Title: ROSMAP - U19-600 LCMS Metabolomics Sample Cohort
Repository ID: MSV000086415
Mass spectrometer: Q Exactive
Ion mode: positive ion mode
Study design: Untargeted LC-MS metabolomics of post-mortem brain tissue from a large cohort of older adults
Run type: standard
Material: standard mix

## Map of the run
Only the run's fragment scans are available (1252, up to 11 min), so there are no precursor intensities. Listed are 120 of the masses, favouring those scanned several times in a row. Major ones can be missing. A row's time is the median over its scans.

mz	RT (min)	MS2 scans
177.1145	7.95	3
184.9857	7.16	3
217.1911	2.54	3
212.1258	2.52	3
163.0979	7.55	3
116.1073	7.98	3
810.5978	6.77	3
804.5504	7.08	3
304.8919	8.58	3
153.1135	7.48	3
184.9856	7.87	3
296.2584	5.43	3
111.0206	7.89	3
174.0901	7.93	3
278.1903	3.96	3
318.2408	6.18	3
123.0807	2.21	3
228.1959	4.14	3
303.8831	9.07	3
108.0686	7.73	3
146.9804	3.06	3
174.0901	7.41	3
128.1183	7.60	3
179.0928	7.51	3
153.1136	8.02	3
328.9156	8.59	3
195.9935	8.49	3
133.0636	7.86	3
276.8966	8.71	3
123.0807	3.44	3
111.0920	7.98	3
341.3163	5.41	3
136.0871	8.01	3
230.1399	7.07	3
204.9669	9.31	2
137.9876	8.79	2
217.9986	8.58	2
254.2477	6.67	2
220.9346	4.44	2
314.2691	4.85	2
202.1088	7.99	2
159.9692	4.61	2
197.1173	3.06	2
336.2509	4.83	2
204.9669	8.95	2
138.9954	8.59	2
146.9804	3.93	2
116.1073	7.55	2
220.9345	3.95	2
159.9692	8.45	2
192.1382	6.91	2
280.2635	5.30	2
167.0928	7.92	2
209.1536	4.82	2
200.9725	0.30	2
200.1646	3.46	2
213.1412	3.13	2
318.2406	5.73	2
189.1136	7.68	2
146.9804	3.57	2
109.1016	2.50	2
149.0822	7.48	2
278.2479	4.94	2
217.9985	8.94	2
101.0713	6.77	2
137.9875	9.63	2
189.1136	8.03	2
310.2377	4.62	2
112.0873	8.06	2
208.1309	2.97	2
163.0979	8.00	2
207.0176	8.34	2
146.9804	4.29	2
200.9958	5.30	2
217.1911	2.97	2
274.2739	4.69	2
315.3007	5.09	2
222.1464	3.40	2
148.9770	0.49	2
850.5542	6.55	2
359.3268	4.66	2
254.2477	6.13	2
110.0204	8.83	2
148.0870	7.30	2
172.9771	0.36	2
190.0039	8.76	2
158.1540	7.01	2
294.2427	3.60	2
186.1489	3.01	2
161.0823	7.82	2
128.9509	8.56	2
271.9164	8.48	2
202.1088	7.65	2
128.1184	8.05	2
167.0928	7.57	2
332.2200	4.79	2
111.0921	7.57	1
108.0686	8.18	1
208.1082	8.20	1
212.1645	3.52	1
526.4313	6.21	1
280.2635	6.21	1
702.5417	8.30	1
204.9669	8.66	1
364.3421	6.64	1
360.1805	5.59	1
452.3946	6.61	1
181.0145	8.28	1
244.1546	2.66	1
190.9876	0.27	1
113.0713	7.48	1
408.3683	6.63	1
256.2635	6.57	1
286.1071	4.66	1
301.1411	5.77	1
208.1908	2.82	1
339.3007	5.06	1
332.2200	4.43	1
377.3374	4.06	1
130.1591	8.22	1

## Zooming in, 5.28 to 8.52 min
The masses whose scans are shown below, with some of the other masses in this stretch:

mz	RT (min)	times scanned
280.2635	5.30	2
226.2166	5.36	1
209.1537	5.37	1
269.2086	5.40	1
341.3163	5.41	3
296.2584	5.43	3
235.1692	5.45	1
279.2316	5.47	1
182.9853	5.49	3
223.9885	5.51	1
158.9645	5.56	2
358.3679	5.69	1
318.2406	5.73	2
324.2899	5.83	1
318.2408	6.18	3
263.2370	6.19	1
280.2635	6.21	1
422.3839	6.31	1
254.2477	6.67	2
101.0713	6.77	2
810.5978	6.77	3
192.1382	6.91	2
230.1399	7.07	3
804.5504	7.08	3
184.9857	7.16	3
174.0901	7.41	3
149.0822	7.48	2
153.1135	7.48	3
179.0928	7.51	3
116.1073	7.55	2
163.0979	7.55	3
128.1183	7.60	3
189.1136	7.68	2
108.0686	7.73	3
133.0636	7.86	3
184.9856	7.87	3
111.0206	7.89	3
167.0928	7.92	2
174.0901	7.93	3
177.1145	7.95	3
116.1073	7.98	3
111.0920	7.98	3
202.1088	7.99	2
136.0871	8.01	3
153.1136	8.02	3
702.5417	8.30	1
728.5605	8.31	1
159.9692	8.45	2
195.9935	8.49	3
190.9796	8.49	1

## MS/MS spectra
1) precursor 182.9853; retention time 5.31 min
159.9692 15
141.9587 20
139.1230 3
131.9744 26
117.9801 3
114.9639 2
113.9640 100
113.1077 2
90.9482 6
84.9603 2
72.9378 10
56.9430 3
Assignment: Reads as inorganic or metal-containing ion.

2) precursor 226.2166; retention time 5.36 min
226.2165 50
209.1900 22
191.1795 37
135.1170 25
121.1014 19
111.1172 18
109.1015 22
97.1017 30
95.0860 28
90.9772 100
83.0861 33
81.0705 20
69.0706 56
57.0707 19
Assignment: Losses from the precursor: NH3 to 209.1900, H2O + NH3 to 191.1795. Composition C14H28NO+; not identified further. Class: Fatty Acyls.

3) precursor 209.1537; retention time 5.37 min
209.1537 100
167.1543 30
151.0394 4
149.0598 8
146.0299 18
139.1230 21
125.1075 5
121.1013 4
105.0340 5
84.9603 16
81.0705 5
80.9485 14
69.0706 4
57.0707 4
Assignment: Ion formula probably C13H21O2+. A better scan would help confirm this.

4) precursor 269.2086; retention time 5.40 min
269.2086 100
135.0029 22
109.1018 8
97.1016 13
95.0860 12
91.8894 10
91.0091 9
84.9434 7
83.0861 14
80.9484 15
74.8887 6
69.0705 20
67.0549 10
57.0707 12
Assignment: C14H30NaO3+; most likely C14H30O3 as [M+Na]+. No structure assigned. Another ion of the same compound would help confirm this.

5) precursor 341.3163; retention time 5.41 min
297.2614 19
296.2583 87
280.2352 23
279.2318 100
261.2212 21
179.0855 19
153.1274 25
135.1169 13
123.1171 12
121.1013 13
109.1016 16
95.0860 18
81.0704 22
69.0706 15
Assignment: Losses from the precursor: C2H7N to 296.2583. Ion formula probably C20H41N2O2+. A better scan would help confirm this.
Chance of each structure for C20H40N2O2 [M+H]+:
  CC(C)CCC(CC(=O)NCCCN(C)C)C1CCOC(C)(C)C1 (0.20)
  other (0.80)

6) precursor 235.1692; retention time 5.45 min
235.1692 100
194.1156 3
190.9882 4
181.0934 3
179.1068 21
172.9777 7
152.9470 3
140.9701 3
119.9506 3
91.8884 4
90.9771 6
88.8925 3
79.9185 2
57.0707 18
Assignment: Losses from the precursor: C4H8 to 179.1068. [M+H]+ of C15H22O2, probably 3,5-Ditert-butyl-4-hydroxybenzaldehyde, CC(C)(C)c1cc(C=O)cc(C(C)(C)C)c1O.

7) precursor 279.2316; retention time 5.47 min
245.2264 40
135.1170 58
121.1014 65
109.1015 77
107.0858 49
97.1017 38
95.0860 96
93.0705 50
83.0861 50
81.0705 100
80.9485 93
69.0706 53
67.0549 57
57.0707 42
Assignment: Tentatively the lipid FA 18:2;O (C18H32O3, [M+H-H2O]+).

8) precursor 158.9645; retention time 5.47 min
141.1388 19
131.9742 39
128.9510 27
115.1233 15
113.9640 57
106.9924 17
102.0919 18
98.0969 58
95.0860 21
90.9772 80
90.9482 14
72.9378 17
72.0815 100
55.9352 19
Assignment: Reads as salt cluster ion. A better scan would help confirm this.

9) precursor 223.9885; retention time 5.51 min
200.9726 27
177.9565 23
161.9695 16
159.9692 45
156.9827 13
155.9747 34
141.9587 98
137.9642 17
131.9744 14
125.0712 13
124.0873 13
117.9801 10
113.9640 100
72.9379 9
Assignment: Reads as inorganic or metal-containing ion.

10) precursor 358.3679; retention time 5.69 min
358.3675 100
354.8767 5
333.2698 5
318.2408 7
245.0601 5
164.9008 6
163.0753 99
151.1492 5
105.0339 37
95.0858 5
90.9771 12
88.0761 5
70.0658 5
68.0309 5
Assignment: Composition C22H48NO2+; not identified further.

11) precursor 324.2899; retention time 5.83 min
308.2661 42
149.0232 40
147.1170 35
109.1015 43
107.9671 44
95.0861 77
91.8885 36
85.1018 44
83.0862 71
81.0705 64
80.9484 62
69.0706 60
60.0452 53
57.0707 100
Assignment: Composition C20H38NO2+; not identified further.

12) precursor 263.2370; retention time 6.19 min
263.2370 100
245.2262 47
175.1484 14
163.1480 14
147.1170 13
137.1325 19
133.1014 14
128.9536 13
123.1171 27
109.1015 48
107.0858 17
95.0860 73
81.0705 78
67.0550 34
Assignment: Composition C18H31O+; not identified further. Class: Fatty Acyls.

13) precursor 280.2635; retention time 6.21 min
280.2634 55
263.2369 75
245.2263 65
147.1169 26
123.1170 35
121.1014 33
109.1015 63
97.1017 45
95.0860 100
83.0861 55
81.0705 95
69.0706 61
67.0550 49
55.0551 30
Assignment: Losses from the precursor: NH3 to 263.2369, H2O + NH3 to 245.2263. Tentatively the lipid FA 18:2 amide (C18H33NO, [M+H]+).

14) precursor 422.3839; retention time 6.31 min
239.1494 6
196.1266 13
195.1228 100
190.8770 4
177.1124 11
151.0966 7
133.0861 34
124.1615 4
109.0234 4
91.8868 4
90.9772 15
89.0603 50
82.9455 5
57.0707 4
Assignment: C23H52NO5+; most likely C23H48O5 as [M+NH4]+. No structure assigned.
Chance of each structure for C23H48O5 [M+NH4]+:
  2-[2-[2-(2-pentadecoxyethoxy)ethoxy]ethoxy]ethanol, CCCCCCCCCCCCCCCOCCOCCOCCOCCO (0.48)
  other (0.52)

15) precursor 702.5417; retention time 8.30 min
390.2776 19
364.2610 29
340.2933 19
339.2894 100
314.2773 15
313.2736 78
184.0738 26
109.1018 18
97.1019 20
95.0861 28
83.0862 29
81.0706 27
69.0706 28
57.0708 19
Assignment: Composition C39H77NO7P+; not identified further. Class: Glycerophospholipids.

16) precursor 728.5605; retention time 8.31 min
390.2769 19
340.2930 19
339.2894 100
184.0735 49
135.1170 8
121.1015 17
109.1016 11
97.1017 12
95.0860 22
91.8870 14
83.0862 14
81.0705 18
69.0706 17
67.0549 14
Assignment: Composition C41H79NO7P+; not identified further. Class: Glycerophospholipids.

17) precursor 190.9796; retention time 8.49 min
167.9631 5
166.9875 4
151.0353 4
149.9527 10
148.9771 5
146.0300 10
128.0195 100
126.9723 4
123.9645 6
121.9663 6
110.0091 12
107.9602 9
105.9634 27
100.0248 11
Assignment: Reads as inorganic or metal-containing ion. A better scan would help confirm this.

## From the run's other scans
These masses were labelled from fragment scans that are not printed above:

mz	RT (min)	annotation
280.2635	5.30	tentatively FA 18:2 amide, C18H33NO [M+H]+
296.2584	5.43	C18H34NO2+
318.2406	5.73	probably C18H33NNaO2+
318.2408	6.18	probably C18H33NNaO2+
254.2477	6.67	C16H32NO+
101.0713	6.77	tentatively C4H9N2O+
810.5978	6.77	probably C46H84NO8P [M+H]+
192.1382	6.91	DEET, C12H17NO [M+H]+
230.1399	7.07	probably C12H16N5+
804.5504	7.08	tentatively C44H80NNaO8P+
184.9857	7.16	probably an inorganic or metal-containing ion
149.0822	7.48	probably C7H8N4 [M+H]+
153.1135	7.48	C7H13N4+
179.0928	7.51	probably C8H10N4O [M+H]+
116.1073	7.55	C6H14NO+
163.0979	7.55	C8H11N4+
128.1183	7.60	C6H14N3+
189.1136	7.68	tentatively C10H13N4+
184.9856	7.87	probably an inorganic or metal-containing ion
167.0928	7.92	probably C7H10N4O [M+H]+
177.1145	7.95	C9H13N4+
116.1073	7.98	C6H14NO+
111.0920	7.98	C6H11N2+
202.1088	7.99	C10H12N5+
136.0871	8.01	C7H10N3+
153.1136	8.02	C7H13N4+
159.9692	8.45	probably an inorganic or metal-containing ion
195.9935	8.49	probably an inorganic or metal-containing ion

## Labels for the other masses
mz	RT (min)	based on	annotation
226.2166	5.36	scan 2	C14H28NO+
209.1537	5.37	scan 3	tentatively C13H21O2+
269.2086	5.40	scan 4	probably C14H30O3 [M+Na]+
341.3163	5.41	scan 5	tentatively C20H41N2O2+
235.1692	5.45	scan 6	likely 3,5-Ditert-butyl-4-hydroxybenzaldehyde, C15H22O2 [M+H]+, usually a lab contaminant
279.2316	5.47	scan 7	tentatively FA 18:2;O, C18H32O3 [M+H-H2O]+
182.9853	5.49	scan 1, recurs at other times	probably an inorganic or metal-containing ion (perhaps background, or a peak's tail)
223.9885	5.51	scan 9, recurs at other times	probably an inorganic or metal-containing ion (perhaps background, or a peak's tail)
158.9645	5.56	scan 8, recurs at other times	probably a salt cluster ion (perhaps background, or a peak's tail)
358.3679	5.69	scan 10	probably C22H48NO2+
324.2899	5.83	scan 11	C20H38NO2+
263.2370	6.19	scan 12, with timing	probably [M+H-NH3]+ of the molecule that gives 280.2635 (tentatively FA 18:2 amide)
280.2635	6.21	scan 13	tentatively FA 18:2 amide, C18H33NO [M+H]+
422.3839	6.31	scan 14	probably C23H48O5 [M+NH4]+
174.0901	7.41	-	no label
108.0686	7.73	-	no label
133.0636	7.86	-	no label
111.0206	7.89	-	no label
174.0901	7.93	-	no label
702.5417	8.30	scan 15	C39H77NO7P+
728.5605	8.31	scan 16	C41H79NO7P+
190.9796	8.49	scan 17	probably an inorganic or metal-containing ion

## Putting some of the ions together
- At 6.21 min, 2 masses probably come from one molecule, tentatively FA 18:2 amide (C18H33NO): 280.2635 [M+H]+ and 263.2370 [M+H-NH3]+.